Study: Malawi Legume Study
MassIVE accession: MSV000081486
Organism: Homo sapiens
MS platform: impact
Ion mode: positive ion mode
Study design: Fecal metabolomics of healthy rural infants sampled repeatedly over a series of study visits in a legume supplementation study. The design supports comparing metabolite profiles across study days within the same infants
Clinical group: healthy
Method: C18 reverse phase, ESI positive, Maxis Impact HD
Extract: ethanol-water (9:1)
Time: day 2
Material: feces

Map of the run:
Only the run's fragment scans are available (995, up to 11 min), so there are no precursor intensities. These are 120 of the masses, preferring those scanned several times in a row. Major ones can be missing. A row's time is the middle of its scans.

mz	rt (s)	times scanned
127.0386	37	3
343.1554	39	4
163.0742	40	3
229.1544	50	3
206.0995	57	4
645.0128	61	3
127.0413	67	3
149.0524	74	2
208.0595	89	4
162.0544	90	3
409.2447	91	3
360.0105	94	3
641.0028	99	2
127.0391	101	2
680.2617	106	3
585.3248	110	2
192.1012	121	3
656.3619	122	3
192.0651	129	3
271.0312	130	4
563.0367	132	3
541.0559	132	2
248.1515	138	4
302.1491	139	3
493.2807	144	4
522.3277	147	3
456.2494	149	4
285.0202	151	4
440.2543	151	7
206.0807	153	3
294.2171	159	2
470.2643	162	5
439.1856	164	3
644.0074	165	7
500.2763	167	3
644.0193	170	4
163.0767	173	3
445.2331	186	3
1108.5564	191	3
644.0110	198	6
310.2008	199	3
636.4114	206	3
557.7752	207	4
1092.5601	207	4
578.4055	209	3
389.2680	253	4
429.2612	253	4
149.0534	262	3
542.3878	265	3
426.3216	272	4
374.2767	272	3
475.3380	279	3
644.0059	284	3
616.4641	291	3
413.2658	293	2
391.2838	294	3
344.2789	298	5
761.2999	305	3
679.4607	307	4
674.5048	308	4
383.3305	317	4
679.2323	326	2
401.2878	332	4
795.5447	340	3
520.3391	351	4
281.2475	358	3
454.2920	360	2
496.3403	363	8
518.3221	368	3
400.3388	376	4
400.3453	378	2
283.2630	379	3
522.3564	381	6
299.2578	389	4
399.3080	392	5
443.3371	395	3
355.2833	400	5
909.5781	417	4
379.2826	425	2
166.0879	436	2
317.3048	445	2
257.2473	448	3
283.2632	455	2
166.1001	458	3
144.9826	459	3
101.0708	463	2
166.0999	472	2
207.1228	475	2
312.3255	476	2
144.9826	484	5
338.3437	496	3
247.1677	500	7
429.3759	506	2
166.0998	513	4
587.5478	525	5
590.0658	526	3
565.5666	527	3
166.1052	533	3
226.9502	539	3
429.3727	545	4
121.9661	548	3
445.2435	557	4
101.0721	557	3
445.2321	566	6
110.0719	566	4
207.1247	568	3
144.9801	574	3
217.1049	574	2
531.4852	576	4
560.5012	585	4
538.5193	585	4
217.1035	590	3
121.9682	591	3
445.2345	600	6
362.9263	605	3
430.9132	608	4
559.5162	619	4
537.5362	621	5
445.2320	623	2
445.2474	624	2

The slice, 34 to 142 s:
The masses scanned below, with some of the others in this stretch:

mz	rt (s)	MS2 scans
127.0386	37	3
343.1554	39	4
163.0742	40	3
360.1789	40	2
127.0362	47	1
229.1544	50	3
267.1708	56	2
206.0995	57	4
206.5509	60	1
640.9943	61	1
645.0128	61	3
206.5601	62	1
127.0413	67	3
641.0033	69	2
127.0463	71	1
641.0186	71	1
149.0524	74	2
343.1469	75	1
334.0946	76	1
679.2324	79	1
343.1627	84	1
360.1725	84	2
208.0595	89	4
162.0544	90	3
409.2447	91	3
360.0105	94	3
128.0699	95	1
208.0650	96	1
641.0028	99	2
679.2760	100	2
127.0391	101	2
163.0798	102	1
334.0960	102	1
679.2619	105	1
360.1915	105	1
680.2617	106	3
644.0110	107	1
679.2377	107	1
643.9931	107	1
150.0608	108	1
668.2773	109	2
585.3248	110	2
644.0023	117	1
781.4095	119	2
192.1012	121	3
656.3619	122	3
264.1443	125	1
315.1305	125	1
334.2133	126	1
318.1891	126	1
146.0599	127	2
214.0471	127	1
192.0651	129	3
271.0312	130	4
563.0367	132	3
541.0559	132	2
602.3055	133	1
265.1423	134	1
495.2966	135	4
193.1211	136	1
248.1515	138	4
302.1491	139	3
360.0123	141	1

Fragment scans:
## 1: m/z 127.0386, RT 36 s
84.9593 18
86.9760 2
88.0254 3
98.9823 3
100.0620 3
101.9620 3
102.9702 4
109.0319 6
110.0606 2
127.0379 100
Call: Tentative composition C6H7O3+. This scan alone may not settle the call.

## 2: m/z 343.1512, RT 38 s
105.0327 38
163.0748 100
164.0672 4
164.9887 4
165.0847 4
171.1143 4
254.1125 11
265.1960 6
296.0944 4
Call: Tentatively Di(propylene glycol) dibenzoate, CC(COCC(C)OC(=O)c1ccccc1)OC(=O)c1ccccc1 (C20H22O5, [M+H]+). This scan alone may not settle the call. Confidence 0.55.
Peak assignments:
- 105.0327 C7H5O+
- 163.0748 C10H11O2+
Chance of each structure for C20H22O5 [M+H]+:
- 0.55 Di(propylene glycol) dibenzoate, CC(COCC(C)OC(=O)c1ccccc1)OC(=O)c1ccccc1
- 0.09 2-(2-benzoyloxypropoxy)propyl benzoate, CC(COC(=O)c1ccccc1)OCC(C)OC(=O)c1ccccc1
- 0.08 3-(3-benzoyloxypropoxy)propyl benzoate, O=C(OCCCOCCCOC(=O)c1ccccc1)c1ccccc1
- 0.07 2-(1-benzoyloxypropan-2-yloxy)propyl benzoate, CC(COC(=O)c1ccccc1)OC(C)COC(=O)c1ccccc1
- 0.21 other

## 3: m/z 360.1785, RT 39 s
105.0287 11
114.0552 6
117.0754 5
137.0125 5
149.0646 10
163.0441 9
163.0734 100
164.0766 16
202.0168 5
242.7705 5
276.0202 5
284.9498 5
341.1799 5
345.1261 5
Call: Ion formula C20H26NO5+; adduct and structure open. This scan alone may not settle the call. Much of the strong signal is not assigned to this ion.

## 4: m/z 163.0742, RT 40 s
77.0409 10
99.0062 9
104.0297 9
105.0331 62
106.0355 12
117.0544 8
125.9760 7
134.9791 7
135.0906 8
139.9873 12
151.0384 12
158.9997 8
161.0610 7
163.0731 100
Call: Candidate ion formulas, none certain: C10H11O2+, score 0.44.

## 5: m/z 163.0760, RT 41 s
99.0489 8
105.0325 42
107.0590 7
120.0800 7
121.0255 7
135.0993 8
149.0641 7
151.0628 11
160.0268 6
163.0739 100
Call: Candidate ion formulas, none certain: C10H11O2+, score 0.23.

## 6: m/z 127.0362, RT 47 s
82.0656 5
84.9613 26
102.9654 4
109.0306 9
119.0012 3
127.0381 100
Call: Reads as inorganic or metal-containing ion. Confidence 0.80.

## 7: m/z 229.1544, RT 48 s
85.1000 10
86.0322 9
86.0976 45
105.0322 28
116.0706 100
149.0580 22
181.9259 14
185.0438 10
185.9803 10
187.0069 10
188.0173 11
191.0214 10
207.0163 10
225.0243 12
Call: Likely formula C11H20N2O3 ([M+H]+, ion C11H21N2O3+). Confidence 0.89. Likely class: Carboxylic acids and derivatives.
Peak assignments:
- 85.1000 C6H13+
- 86.0976 C5H12N+
- 116.0706 C5H10NO2+
Chance of each structure for C11H20N2O3 [M+H]+:
- 0.15 H-Ile-Pro-OH, CCC(C)C(N)C(=O)N1CCCC1C(=O)O
- 0.05 Leucylproline, CC(C)CC(N)C(=O)N1CCCC1C(=O)O
- 0.80 other

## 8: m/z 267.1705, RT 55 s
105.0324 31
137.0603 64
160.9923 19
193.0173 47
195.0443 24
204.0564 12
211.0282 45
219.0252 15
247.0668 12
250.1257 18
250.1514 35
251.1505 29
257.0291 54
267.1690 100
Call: Tentative composition C14H23N2O3+. Much of the strong signal is not assigned to this ion.

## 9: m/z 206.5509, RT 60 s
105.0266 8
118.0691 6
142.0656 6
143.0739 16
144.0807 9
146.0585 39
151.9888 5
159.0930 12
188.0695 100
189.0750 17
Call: Unknown.

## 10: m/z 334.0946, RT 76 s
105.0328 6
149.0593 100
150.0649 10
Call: Candidate ion formulas, none certain: C11H21NNaO7S+, score 0.13.

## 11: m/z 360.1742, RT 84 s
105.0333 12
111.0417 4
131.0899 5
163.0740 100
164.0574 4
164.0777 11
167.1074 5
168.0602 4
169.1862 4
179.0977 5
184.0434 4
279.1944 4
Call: Candidate ion formulas, none certain: C19H26N3O2S+, score 0.28.

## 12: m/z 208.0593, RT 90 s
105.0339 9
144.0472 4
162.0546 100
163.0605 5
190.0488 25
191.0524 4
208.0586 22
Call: Likely formula C10H9NO4 ([M+H]+, ion C10H10NO4+). This scan alone may not settle the call. Confidence 0.84.
Peak assignments:
- 105.0339 C7H5O+
- 162.0546 C9H8NO2+ (CH2O2 lost)
- 190.0488 C10H8NO3+ (H2O lost)
- 208.0586 precursor

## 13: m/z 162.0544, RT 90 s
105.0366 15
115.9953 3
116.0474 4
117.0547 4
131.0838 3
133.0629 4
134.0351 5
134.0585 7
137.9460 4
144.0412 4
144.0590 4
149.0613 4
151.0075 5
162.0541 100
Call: Tentative composition C9H8NO2+.

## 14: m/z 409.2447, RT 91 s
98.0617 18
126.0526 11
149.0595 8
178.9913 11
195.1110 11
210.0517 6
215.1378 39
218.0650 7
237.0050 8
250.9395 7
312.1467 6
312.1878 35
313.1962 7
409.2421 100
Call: Ion formula C20H33N4O5+; adduct and structure open. This scan alone may not settle the call.

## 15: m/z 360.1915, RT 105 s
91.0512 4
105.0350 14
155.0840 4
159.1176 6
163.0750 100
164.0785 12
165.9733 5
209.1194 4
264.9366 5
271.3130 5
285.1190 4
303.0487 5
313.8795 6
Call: Tentative composition C19H26N3O4+. This scan alone may not settle the call. Confidence 0.64.
Peak assignments:
- 91.0512 C2H7N2O2+
- 159.1176 C12H15+
- 163.0750 C10H11O2+

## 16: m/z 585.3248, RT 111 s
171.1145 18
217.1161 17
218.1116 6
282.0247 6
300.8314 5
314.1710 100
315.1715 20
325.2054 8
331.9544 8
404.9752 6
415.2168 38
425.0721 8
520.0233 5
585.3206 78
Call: Likely formula C26H44N6O9 ([M+H]+, ion C26H45N6O9+). This scan alone may not settle the call. Confidence 0.91.
Peak assignments:
- 314.1710 C14H24N3O5+
- 585.3206 precursor
Chance of each structure for C26H44N6O9 [M+H]+:
- 0.14 CC(N)C(=O)NC(C(=O)NC(C(=O)N1CCCC1C(=O)N1CCCC1C(=O)NC(C(=O)O)C(C)O)C(C)O)C(C)C (in silico)
- 0.86 other

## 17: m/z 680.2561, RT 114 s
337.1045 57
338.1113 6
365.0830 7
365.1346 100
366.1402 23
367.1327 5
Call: Candidate ion formulas, none certain: C32H42NO15+, score 0.25.

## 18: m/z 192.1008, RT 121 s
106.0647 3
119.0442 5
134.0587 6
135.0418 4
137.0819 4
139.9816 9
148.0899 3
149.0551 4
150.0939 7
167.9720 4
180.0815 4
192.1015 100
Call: Tentative composition C11H14NO2+. This scan alone may not settle the call.

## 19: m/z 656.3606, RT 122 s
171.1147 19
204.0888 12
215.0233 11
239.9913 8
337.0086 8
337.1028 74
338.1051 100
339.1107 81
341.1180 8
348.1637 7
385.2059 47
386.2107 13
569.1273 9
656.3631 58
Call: Likely formula C29H49N7O10 ([M+H]+, ion C29H50N7O10+). This scan alone may not settle the call. Confidence 0.81.
Peak assignments:
- 204.0888 C9H10N5O+
- 656.3631 precursor
Chance of each structure for C29H49N7O10 [M+H]+:
- 0.12 CC(N)C(=O)NC(C(=O)NC(C(=O)N1CCCC1C(=O)N1CCCC1C(=O)NC(C(=O)NC(C)C(=O)O)C(C)O)C(C)O)C(C)C (in silico)
- 0.88 other

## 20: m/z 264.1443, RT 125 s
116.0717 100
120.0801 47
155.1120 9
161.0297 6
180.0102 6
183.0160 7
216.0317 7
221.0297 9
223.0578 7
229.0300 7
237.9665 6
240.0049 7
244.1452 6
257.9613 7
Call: Low-mass fragments fit 116.0717 C5H10NO2+. Candidate ion formulas, none certain: C11H22NO6+, score 0.18.

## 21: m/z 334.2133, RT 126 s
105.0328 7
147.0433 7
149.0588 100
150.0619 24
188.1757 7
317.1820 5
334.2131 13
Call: Likely formula C18H27N3O3 ([M+H]+, ion C18H28N3O3+). This scan alone may not settle the call. Confidence 0.86.
Peak assignments:
- 105.0328 C7H5O+
- 147.0433 C9H7O2+
- 149.0588 C9H9O2+
- 188.1757 C9H22N3O+
- 334.2131 precursor

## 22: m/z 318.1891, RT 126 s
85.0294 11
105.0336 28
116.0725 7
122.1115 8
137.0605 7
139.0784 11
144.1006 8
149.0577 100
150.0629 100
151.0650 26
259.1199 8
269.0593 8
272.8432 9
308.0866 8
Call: Ion formula C15H28NO6+; adduct and structure open. This scan alone may not settle the call. Much of the strong signal is not assigned to this ion.

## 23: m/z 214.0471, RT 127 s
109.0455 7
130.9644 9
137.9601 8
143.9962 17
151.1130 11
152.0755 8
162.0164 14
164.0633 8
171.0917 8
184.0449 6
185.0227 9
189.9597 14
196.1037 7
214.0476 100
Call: Ion formula C10H9NNaO3+; adduct and structure open. This ion alone may not settle the call.

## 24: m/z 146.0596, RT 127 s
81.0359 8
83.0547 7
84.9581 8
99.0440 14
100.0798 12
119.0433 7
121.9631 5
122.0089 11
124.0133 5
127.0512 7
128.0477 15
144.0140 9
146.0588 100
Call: Tentative composition C9H8NO+. This scan alone may not settle the call.

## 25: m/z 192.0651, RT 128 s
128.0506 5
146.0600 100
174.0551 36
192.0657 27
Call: [M+H]+ of C10H9NO3, probably (2-oxo-2,3-dihydro-1H-indol-3-yl)acetic acid, O=C(O)CC1C(O)=Nc2ccccc21. Confidence 0.78.
Peak assignments:
- 128.0506 C9H6N+ (CH2O2 + H2O lost)
- 146.0600 C9H8NO+ (CH2O2 lost)
- 174.0551 C10H8NO2+ (H2O lost)
- 192.0657 precursor
Chance of each structure for C10H9NO3 [M+H]+:
- 0.78 (2-oxo-2,3-dihydro-1H-indol-3-yl)acetic acid, O=C(O)CC1C(O)=Nc2ccccc21
- 0.03 4-hydroxy-1,2-dihydroquinoline-2-carboxylic acid, O=C(O)C1C=C(O)c2ccccc2N1
- 0.19 other

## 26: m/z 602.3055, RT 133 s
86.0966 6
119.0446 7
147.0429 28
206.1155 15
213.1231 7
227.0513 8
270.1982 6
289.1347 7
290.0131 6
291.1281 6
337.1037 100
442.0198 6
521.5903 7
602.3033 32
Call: Low-mass fragments fit 86.0966 C5H12N+.

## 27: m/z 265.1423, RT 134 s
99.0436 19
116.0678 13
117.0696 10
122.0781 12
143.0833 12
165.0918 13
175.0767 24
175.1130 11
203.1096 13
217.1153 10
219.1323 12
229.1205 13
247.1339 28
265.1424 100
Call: Ion formula C15H21O4+; adduct and structure open.

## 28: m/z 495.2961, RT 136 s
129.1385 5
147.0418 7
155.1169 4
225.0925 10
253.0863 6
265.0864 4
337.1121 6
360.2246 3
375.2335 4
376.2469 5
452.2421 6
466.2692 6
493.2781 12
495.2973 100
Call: Likely formula C28H38N4O4 ([M+H]+, ion C28H39N4O4+). This scan alone may not settle the call. Confidence 0.91.
Peak assignments:
- 129.1385 C7H17N2+
- 155.1169 C8H15N2O+
- 225.0925 C15H13O2+
- 253.0863 C16H13O3+
- 265.0864 C17H13O3+
- 375.2335 C26H31O2+
- 376.2469 C22H34NO4+
- 466.2692 C27H36N3O4+ (CH3N lost)
- 495.2973 precursor
Chance of each structure for C28H38N4O4 [M+H]+:
- 0.08 O=C1CC(c2ccc(O)cc2)NCCCNCCCCN(C(=O)C=Cc2ccc(O)cc2)CCCN1
- 0.08 O=C1CC2NCCCNCCCCN(CCCN1)C(=O)CCc1ccc(O)c(c1)Oc1ccc2cc1 (in silico)
- 0.84 other

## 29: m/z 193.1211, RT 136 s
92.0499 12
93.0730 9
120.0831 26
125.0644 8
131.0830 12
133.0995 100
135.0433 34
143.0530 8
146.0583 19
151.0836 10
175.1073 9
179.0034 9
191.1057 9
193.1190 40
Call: Ion formula C12H17O2+; adduct and structure open. This scan alone may not settle the call. Much of the strong signal is not assigned to this ion.

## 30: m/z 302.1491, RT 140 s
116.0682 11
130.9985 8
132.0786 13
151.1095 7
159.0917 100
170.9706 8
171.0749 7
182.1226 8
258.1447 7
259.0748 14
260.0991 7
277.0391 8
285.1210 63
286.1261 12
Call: Likely trp-pro, NC(Cc1c[nH]c2ccccc12)C(=O)N1CCCC1C(=O)O or a close isomer (C16H19N3O3, [M+H]+). Confidence 0.79.
Peak assignments:
- 159.0917 C10H11N2+

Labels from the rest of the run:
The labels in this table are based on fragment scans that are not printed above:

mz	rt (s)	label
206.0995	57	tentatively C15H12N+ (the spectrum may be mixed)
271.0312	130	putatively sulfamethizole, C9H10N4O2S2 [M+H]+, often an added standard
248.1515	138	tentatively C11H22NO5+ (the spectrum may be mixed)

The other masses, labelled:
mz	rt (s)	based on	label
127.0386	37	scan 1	tentatively C6H7O3+
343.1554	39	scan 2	tentatively Di(propylene glycol) dibenzoate, C20H22O5 [M+H]+, usually a lab contaminant
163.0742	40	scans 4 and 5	unknown
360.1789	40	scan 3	probably C20H26NO5+ (the spectrum may be mixed)
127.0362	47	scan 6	probably an inorganic or metal-containing ion
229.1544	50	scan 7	probably C11H20N2O3 [M+H]+
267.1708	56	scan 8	tentatively C14H23N2O3+ (the spectrum may be mixed)
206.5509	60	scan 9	unknown
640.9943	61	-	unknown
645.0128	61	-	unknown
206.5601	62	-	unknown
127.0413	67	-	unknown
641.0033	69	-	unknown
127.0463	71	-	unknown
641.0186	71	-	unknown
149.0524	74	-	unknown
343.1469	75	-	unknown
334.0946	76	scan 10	unknown
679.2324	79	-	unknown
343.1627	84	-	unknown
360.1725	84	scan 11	unknown
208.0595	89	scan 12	probably C10H9NO4 [M+H]+
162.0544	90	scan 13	tentatively C9H8NO2+
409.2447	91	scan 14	probably C20H33N4O5+
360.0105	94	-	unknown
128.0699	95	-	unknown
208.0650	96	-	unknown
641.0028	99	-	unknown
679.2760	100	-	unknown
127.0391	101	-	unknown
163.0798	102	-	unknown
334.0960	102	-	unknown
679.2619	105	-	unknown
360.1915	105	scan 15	tentatively C19H26N3O4+
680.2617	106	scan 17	unknown
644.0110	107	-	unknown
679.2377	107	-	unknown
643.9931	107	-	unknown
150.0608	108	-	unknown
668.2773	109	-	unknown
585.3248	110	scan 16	probably C26H44N6O9 [M+H]+
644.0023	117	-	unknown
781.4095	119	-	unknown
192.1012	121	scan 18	tentatively C11H14NO2+
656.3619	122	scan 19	probably C29H49N7O10 [M+H]+
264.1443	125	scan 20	unknown
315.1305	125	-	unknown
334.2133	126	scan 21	probably C18H27N3O3 [M+H]+
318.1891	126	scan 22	probably C15H28NO6+ (the spectrum may be mixed)
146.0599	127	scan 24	tentatively C9H8NO+
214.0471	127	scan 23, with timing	probably [M+Na]+ of the molecule that gives 192.0651 (likely (2-oxo-2,3-dihydro-1H-indol-3-yl)acetic acid)
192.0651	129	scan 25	likely (2-oxo-2,3-dihydro-1H-indol-3-yl)acetic acid, C10H9NO3 [M+H]+
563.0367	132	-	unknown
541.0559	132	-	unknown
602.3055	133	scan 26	unknown
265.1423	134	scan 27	probably C15H21O4+
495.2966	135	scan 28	probably C28H38N4O4 [M+H]+
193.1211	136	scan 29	probably C12H17O2+ (the spectrum may be mixed)
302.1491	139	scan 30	likely trp-pro or an isomer, C16H19N3O3 [M+H]+
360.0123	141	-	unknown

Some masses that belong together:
- At 129 s, 2 masses probably come from one molecule, likely (2-oxo-2,3-dihydro-1H-indol-3-yl)acetic acid (C10H9NO3): 192.0651 [M+H]+ and 214.0471 [M+Na]+.